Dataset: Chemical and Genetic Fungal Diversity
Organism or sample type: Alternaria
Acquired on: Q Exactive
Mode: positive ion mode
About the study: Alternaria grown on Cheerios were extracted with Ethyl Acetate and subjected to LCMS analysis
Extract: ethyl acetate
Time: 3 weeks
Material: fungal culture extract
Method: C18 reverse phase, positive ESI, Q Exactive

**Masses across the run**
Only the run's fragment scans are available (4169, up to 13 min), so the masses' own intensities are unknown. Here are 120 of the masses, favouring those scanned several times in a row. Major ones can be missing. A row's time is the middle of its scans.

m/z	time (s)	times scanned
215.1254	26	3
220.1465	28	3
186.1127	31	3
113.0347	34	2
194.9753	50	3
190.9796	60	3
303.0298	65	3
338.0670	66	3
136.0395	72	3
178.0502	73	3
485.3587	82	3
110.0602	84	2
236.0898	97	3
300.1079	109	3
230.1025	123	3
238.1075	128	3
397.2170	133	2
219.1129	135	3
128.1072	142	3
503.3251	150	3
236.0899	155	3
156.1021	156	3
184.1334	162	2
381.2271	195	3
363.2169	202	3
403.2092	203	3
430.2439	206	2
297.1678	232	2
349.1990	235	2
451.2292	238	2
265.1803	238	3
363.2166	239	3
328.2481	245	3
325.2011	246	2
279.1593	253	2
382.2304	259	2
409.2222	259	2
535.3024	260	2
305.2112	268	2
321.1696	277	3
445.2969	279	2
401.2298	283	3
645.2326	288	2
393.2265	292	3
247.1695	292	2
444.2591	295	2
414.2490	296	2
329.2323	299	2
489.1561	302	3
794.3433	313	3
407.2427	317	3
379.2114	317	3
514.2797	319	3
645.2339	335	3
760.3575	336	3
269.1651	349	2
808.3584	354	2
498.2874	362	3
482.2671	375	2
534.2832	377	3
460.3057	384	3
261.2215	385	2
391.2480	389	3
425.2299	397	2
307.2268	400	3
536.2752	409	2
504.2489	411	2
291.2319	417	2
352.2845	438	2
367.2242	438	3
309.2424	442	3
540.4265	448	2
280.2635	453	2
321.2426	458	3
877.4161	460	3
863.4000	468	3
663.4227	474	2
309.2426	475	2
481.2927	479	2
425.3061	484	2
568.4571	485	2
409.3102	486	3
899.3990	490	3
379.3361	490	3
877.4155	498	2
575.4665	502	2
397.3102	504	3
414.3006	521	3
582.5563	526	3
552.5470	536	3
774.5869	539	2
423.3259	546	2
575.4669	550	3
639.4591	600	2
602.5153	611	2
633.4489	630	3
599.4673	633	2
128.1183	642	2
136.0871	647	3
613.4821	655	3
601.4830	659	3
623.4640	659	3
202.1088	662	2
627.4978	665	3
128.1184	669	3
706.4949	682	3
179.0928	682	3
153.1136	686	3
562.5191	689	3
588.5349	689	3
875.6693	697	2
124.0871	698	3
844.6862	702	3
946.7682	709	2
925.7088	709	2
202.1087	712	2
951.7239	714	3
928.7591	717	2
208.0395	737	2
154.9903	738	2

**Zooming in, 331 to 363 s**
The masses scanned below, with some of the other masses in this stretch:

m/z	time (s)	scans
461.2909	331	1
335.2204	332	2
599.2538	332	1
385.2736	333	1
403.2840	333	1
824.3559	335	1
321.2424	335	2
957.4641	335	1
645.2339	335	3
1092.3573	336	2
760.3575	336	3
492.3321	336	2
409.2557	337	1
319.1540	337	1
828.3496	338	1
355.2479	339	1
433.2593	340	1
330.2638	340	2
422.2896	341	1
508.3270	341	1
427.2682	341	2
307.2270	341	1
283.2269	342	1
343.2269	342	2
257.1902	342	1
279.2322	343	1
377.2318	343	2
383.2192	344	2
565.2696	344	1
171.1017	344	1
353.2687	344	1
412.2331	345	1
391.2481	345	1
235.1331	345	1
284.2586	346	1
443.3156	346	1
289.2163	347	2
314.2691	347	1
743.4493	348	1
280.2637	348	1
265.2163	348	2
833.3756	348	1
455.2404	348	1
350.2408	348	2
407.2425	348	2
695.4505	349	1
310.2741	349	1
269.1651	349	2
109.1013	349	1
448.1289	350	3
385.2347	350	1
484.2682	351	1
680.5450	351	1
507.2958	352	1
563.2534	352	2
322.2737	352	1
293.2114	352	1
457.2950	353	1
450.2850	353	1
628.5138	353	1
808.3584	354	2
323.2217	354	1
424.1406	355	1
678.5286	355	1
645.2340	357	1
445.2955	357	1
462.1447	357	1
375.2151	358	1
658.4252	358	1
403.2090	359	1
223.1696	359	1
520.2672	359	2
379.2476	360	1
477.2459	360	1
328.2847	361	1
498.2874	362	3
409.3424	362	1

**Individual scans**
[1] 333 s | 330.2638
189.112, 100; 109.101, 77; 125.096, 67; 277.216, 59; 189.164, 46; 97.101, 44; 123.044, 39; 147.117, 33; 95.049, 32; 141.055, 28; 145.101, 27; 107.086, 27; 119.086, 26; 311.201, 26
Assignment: Likely formula C18H32O4 ([M+NH4]+, ion C18H36NO4+).
Fragment ions:
- 95.049: C6H7O+
- 97.101: C7H13+
- 107.086: C8H11+
- 109.101: C8H13+
- 119.086: C9H11+
- 123.044: C7H7O2+
- 125.096: C8H13O+
- 141.055: C7H9O3+
- 145.101: C11H13+
- 147.117: C11H15+
- 189.112: C9H17O4+
- 277.216: C18H29O2+

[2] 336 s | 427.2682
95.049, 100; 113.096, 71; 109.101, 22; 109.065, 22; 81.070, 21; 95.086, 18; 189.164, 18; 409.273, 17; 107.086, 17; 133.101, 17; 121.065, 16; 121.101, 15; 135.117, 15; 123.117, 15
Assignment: By mass alone: 135.117 C10H15+, 133.101 C10H13+, 123.117 C9H15+, 121.065 C8H9O+, 113.096 C7H13O+, 109.101 C8H13+, 109.065 C7H9O+, 107.086 C8H11+, 95.086 C7H11+, 95.049 C6H7O+, 81.070 C6H9+. Candidate ion formulas, none certain: C23H39O7+, score 0.39.

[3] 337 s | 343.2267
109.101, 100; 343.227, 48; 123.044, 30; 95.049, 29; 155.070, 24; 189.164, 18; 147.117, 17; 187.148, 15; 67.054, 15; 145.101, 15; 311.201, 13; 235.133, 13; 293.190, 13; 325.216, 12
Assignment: Composition C22H31O3+; not identified further.
Fragment ions:
- 67.054: C5H7+
- 95.049: C6H7O+
- 109.101: C8H13+
- 123.044: C7H7O2+
- 145.101: C11H13+
- 147.117: C11H15+
- 155.070: C8H11O3+
- 187.148: C14H19+
- 189.164: C14H21+
- 235.133: C14H19O3+
- 293.190: C21H25O+
- 311.201: C21H27O2+
- 325.216: C22H29O2+
- 343.227: C22H31O3+ precursor

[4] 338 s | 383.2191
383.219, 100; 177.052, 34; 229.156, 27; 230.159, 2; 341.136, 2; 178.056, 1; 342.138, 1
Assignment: Likely formula C22H32O4 ([M+Na]+, ion C22H32NaO4+). Likely class: Prenol lipids.
Fragment ions:
- 177.052: C8H10NaO3+
- 229.156: C14H22NaO+
- 383.219: C22H32NaO4+ precursor

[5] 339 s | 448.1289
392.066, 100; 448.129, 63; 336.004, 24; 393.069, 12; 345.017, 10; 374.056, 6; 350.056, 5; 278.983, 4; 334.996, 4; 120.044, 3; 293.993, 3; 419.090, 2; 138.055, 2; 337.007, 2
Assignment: Reads as metal adduct ion.

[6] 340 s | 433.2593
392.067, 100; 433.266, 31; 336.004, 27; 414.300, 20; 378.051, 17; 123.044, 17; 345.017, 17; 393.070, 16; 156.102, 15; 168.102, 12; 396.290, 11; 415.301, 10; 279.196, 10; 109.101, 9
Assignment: By mass alone: 156.102 C8H14NO2+, 123.044 C7H7O2+, 109.101 C8H13+.

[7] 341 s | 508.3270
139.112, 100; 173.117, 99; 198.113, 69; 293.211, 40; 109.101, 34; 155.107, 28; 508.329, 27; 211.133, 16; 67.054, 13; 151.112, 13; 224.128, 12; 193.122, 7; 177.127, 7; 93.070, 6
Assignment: Tentative composition C28H46NO7+.
Fragment ions:
- 67.054: C5H7+
- 93.070: C7H9+
- 109.101: C8H13+
- 139.112: C9H15O+
- 151.112: C10H15O+
- 155.107: C9H15O2+
- 173.117: C9H17O3+
- 177.127: C12H17O+
- 193.122: C12H17O2+
- 198.113: C10H16NO3+
- 211.133: C12H19O3+
- 224.128: C12H18NO3+
- 293.211: C18H29O3+
- 508.329: C28H46NO7+ precursor

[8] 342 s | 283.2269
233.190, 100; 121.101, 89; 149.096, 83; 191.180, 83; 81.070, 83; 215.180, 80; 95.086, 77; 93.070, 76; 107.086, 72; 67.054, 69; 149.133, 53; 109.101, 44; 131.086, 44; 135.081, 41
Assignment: Composition C17H31O3+; not identified further.
Fragment ions:
- 67.054: C5H7+
- 81.070: C6H9+
- 93.070: C7H9+
- 95.086: C7H11+
- 107.086: C8H11+
- 109.101: C8H13+
- 131.086: C10H11+
- 135.081: C9H11O+
- 149.096: C10H13O+
- 149.133: C11H17+
- 191.180: C14H23+
- 215.180: C16H23+
- 233.190: C16H25O+

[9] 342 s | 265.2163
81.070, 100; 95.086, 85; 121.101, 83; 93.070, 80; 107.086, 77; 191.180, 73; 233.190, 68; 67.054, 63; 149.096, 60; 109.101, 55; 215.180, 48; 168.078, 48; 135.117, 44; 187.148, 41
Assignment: Composition C17H29O2+; not identified further. Likely class: Fatty Acyls.
Fragment ions:
- 67.054: C5H7+
- 81.070: C6H9+
- 93.070: C7H9+
- 95.086: C7H11+
- 107.086: C8H11+
- 109.101: C8H13+
- 135.117: C10H15+
- 149.096: C10H13O+
- 187.148: C14H19+
- 191.180: C14H23+
- 215.180: C16H23+
- 233.190: C16H25O+

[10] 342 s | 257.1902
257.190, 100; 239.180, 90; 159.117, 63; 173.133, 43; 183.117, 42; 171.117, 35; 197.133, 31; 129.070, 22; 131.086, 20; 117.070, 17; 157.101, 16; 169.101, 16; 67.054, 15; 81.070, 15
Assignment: Composition C18H25O+; not identified further.
Fragment ions:
- 67.054: C5H7+
- 81.070: C6H9+
- 117.070: C9H9+
- 129.070: C10H9+
- 131.086: C10H11+
- 157.101: C12H13+
- 159.117: C12H15+
- 169.101: C13H13+
- 171.117: C13H15+
- 173.133: C13H17+
- 183.117: C14H15+
- 197.133: C15H17+
- 239.180: C18H23+
- 257.190: C18H25O+ precursor

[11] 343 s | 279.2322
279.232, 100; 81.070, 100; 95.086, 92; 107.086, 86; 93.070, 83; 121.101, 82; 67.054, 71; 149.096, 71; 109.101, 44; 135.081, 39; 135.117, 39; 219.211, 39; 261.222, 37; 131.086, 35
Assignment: Composition C18H31O2+; not identified further. Likely class: Fatty Acyls.
Fragment ions:
- 67.054: C5H7+
- 81.070: C6H9+
- 93.070: C7H9+
- 95.086: C7H11+
- 107.086: C8H11+
- 109.101: C8H13+
- 131.086: C10H11+
- 135.081: C9H11O+
- 135.117: C10H15+
- 149.096: C10H13O+
- 219.211: C16H27+
- 261.222: C18H29O+
- 279.232: C18H31O2+ precursor

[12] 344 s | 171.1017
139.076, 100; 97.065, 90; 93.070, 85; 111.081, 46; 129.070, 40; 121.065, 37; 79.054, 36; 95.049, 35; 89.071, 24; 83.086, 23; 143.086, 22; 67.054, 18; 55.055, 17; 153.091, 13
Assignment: Composition C9H15O3+; not identified further.
Fragment ions:
- 55.055: C4H7+
- 67.054: C5H7+
- 79.054: C6H7+
- 83.086: C6H11+
- 93.070: C7H9+
- 95.049: C6H7O+
- 97.065: C6H9O+
- 111.081: C7H11O+
- 121.065: C8H9O+
- 139.076: C8H11O2+
- 153.091: C9H13O2+

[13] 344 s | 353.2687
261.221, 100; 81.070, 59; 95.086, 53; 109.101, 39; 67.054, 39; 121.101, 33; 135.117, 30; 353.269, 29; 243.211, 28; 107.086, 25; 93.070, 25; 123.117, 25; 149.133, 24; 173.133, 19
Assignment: Composition C21H37O4+; not identified further. Likely class: Fatty Acyls.
Fragment ions:
- 67.054: C5H7+
- 81.070: C6H9+
- 93.070: C7H9+
- 95.086: C7H11+
- 107.086: C8H11+
- 109.101: C8H13+
- 123.117: C9H15+
- 135.117: C10H15+
- 149.133: C11H17+
- 173.133: C13H17+
- 243.211: C18H27+
- 261.221: C18H29O+
- 353.269: C21H37O4+ precursor

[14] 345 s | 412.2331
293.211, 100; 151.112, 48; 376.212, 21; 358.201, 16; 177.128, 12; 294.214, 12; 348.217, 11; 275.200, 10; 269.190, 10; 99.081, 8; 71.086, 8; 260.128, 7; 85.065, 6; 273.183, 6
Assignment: Formula only (level 4): C21H33NO7, [M+H]+.
Fragment ions:
- 71.086: C5H11+
- 85.065: C5H9O+
- 99.081: C6H11O+
- 151.112: C10H15O+
- 177.128: C12H17O+
- 269.190: C19H25O+
- 275.200: C18H27O2+
- 293.211: C18H29O3+
- 348.217: C20H30NO4+
- 358.201: C21H28NO4+
- 376.212: C21H30NO5+

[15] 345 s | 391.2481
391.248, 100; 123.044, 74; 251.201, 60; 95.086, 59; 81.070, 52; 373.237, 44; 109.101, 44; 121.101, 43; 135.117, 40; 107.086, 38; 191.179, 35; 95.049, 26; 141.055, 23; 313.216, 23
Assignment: Composition C23H35O5+; not identified further.
Fragment ions:
- 81.070: C6H9+
- 95.049: C6H7O+
- 95.086: C7H11+
- 107.086: C8H11+
- 109.101: C8H13+
- 123.044: C7H7O2+
- 135.117: C10H15+
- 141.055: C7H9O3+
- 191.179: C14H23+
- 251.201: C16H27O2+
- 313.216: C21H29O2+
- 373.237: C23H33O4+
- 391.248: C23H35O5+ precursor

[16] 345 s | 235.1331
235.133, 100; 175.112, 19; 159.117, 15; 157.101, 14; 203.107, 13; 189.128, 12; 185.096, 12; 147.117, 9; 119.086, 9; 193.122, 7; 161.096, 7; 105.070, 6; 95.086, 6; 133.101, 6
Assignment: Composition C14H19O3+; not identified further. Likely class: Pyrans.
Fragment ions:
- 95.086: C7H11+
- 105.070: C8H9+
- 119.086: C9H11+
- 133.101: C10H13+
- 147.117: C11H15+
- 157.101: C12H13+
- 159.117: C12H15+
- 161.096: C11H13O+
- 175.112: C12H15O+
- 185.096: C13H13O+
- 189.128: C13H17O+
- 193.122: C12H17O2+
- 203.107: C13H15O2+
- 235.133: C14H19O3+ precursor

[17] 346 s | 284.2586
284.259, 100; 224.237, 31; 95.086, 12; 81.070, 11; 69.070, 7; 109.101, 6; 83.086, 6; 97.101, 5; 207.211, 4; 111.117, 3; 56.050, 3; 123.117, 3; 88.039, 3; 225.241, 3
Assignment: Composition C17H34NO2+; not identified further.
Fragment ions:
- 56.050: C3H6N+
- 69.070: C5H9+
- 81.070: C6H9+
- 83.086: C6H11+
- 88.039: C3H6NO2+
- 95.086: C7H11+
- 97.101: C7H13+
- 109.101: C8H13+
- 111.117: C8H15+
- 123.117: C9H15+
- 207.211: C15H27+
- 224.237: C15H30N+
- 284.259: C17H34NO2+ precursor

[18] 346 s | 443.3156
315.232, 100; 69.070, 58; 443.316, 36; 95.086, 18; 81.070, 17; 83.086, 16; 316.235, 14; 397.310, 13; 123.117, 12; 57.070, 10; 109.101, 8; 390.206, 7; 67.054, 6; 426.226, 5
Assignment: Composition C28H43O4+; not identified further.
Fragment ions:
- 57.070: C4H9+
- 67.054: C5H7+
- 69.070: C5H9+
- 81.070: C6H9+
- 83.086: C6H11+
- 95.086: C7H11+
- 109.101: C8H13+
- 123.117: C9H15+
- 315.232: C21H31O2+
- 397.310: C27H41O2+
- 443.316: C28H43O4+ precursor

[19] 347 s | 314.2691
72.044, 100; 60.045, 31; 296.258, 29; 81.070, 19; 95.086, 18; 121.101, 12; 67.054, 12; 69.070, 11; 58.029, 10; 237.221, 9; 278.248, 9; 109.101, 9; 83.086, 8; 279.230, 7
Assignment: Composition C18H36NO3+; not identified further.
Fragment ions:
- 58.029: C2H4NO+
- 60.045: C2H6NO+
- 67.054: C5H7+
- 69.070: C5H9+
- 72.044: C3H6NO+
- 81.070: C6H9+
- 83.086: C6H11+
- 95.086: C7H11+
- 109.101: C8H13+
- 237.221: C16H29O+
- 278.248: C18H32NO+
- 296.258: C18H34NO2+

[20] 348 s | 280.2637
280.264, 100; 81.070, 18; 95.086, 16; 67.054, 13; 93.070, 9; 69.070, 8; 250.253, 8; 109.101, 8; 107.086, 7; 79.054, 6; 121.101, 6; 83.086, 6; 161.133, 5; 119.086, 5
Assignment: Composition C18H34NO+; not identified further.
Fragment ions:
- 67.054: C5H7+
- 69.070: C5H9+
- 79.054: C6H7+
- 81.070: C6H9+
- 83.086: C6H11+
- 93.070: C7H9+
- 95.086: C7H11+
- 107.086: C8H11+
- 109.101: C8H13+
- 119.086: C9H11+
- 250.253: C17H32N+
- 280.264: C18H34NO+ precursor

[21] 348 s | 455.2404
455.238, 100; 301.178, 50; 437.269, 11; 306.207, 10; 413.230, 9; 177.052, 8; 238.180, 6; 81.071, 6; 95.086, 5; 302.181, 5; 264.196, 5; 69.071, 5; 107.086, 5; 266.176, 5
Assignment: Tentative composition C25H36NaO6+.
Fragment ions:
- 69.071: C5H9+
- 81.071: C6H9+
- 95.086: C7H11+
- 107.086: C8H11+
- 177.052: C8H10NaO3+
- 301.178: C17H26NaO3+
- 413.230: C23H34NaO5+
- 455.238: C25H36NaO6+ precursor

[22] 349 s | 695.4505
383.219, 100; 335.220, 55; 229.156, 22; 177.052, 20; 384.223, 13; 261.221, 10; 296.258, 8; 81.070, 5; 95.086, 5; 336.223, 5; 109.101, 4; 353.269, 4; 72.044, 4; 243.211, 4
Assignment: Tentative composition C40H64NaO8+.
Fragment ions:
- 81.070: C6H9+
- 95.086: C7H11+
- 109.101: C8H13+
- 177.052: C8H10NaO3+
- 229.156: C14H22NaO+
- 261.221: C18H29O+
- 335.220: C18H32NaO4+
- 353.269: C21H37O4+
- 383.219: C22H32NaO4+

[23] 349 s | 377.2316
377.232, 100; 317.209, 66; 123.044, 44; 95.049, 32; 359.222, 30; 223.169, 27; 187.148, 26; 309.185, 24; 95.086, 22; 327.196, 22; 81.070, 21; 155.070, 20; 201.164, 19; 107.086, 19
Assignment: Tentative composition C22H33O5+.
Fragment ions:
- 81.070: C6H9+
- 95.049: C6H7O+
- 95.086: C7H11+
- 107.086: C8H11+
- 123.044: C7H7O2+
- 155.070: C8H11O3+
- 187.148: C14H19+
- 201.164: C15H21+
- 223.169: C14H23O2+
- 309.185: C21H25O2+
- 327.196: C21H27O3+
- 359.222: C22H31O4+
- 377.232: C22H33O5+ precursor

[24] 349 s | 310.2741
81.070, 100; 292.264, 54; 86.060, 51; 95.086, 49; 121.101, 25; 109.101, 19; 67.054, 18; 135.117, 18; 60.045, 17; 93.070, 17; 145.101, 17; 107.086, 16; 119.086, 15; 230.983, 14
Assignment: Composition C19H36NO2+; not identified further.
Fragment ions:
- 60.045: C2H6NO+
- 67.054: C5H7+
- 81.070: C6H9+
- 86.060: C4H8NO+
- 93.070: C7H9+
- 95.086: C7H11+
- 107.086: C8H11+
- 109.101: C8H13+
- 119.086: C9H11+
- 135.117: C10H15+
- 145.101: C11H13+
- 292.264: C19H34NO+

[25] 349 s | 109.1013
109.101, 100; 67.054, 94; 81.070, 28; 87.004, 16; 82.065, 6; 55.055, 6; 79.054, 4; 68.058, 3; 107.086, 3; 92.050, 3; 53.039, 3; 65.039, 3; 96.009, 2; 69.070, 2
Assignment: Composition C8H13+; not identified further.
Fragment ions:
- 55.055: C4H7+
- 67.054: C5H7+
- 79.054: C6H7+
- 81.070: C6H9+
- 109.101: C8H13+ precursor

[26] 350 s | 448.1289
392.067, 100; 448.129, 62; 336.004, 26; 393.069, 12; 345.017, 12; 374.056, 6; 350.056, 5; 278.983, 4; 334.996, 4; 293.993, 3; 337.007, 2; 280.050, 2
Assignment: Reads as metal adduct ion.

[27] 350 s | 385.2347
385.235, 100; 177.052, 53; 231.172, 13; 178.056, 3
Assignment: Likely formula C22H34O4 ([M+Na]+, ion C22H34NaO4+). Likely class: Prenol lipids.
Fragment ions:
- 177.052: C8H10NaO3+
- 231.172: C14H24NaO+
- 385.235: C22H34NaO4+ precursor
Ranked candidates for C22H34O4 [M+Na]+:
- Bicycloalternarene 5, COC1CCC(=O)C(CC2C(C(C)=CCC=C(C)C)CCC2(C)O)=C1O (7%)
- Tricycloalternarene 11b, COC1CCC2=C(CC3C(C(C)CCCC(C)CO)=CCC3(C)O2)C1=O (5%)
- Tricycloalternarene 11a, COC1CCC(=O)C2=C1OC1(C)CC=C(C(C)CCCC(C)CO)C1C2 (3%)
- other (85%)

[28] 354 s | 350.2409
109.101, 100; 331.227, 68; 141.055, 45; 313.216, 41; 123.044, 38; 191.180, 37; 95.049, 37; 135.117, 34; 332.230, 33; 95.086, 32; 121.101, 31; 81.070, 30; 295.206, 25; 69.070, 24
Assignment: Tentative composition C21H33O4+. The selected precursor is its M+1 isotope peak.

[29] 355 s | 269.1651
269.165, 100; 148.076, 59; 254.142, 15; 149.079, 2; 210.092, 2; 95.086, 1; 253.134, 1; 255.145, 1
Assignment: Level 2: Michler`s ketone | C17H20N2O | [M+H]+ | CN(C)c1ccc(C(=O)c2ccc(N(C)C)cc2)cc1 A positional isomer or stereoisomer could give the same spectrum. Class: Benzene and substituted derivatives.
Fragment ions:
- 148.076: C9H10NO+ (*C(=O)c1ccc(N(C)C)cc1)
- 210.092: C14H12NO+
- 253.134: C16H17N2O+
- 254.142: C16H18N2O+•
- 269.165: C17H21N2O+ precursor

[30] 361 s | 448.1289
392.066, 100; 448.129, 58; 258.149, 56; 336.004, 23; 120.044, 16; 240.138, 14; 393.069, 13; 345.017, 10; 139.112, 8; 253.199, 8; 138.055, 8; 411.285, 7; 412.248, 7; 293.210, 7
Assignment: Neutral losses: C4H8 to 392.066. Candidate ion formulas, none certain: C18H28NO8P2+, score 0.67. Under C18H28NO8P2+: assigned product ions: 392.066 C14H20NO8P2+, 336.004 C10H12NO8P2+, 258.149 C16H20NO2+, 240.138 C16H18NO+, 139.112 C9H15O+, 138.055 C7H8NO2+, 120.044 C7H6NO+.

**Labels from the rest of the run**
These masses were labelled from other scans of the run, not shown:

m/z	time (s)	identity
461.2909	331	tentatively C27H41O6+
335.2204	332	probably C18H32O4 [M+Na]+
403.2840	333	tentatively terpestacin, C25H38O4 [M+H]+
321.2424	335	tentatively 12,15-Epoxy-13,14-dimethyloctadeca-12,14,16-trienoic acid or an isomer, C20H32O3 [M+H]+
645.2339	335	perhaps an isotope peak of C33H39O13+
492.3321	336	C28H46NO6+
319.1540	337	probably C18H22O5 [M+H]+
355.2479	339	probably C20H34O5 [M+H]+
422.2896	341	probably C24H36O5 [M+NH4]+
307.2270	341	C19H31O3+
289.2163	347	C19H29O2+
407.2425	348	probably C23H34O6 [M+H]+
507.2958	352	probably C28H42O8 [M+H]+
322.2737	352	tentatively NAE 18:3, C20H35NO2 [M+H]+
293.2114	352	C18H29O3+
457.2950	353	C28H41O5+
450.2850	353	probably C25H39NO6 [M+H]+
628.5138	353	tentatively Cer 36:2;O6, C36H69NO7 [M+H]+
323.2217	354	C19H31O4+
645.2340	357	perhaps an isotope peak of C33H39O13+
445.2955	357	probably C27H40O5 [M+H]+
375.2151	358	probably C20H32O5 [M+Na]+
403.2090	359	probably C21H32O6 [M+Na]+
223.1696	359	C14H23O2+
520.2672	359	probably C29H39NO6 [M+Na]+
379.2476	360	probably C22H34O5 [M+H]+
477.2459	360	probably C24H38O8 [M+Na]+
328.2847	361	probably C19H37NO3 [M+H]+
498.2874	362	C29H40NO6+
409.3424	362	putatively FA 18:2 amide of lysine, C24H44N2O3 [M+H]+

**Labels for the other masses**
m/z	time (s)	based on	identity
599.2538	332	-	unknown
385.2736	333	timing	probably [M+H-H2O]+ of the molecule that gives 403.2840 (tentatively terpestacin)
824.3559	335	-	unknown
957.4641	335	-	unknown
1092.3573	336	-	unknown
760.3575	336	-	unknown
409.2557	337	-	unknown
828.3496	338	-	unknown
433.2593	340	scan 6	unknown
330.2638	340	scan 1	probably C18H32O4 [M+NH4]+
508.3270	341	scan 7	tentatively C28H46NO7+
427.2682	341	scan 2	unknown
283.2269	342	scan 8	C17H31O3+
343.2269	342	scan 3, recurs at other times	C22H31O3+ (perhaps background, or a peak's tail)
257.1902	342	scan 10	C18H25O+
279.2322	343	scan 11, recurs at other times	C18H31O2+ (perhaps background, or a peak's tail)
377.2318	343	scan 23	tentatively C22H33O5+
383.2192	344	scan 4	probably C22H32O4 [M+Na]+
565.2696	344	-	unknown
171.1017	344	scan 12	C9H15O3+
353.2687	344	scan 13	C21H37O4+
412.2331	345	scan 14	probably C21H33NO7 [M+H]+
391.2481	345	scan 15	C23H35O5+
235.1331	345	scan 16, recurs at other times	C14H19O3+ (perhaps background, or a peak's tail)
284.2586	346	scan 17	C17H34NO2+
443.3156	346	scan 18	C28H43O4+
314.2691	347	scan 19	C18H36NO3+
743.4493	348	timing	probably [2M+Na]+ of the molecule that gives 383.2192 (C22H32O4)
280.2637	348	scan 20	C18H34NO+
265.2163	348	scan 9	C17H29O2+
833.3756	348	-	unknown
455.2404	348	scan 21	tentatively C25H36NaO6+
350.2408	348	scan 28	perhaps an isotope peak of C21H33O4+
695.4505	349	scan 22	tentatively C40H64NaO8+
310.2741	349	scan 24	C19H36NO2+
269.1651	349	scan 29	putatively Michler`s ketone, C17H20N2O [M+H]+, usually a lab contaminant
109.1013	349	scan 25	C8H13+
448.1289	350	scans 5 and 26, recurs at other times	probably a metal adduct ion (perhaps background, or a peak's tail)
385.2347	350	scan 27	probably C22H34O4 [M+Na]+
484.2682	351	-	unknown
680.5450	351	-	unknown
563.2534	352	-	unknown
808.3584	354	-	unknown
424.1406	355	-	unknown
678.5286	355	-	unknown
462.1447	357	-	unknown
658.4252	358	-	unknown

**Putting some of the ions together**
- At 333 s, 2 masses probably come from one molecule, tentatively terpestacin (C25H38O4): 403.2840 [M+H]+ and 385.2736 [M+H-H2O]+.
- At 344 s, 2 masses probably come from one molecule, C22H32O4: 383.2192 [M+Na]+ and 743.4493 [2M+Na]+.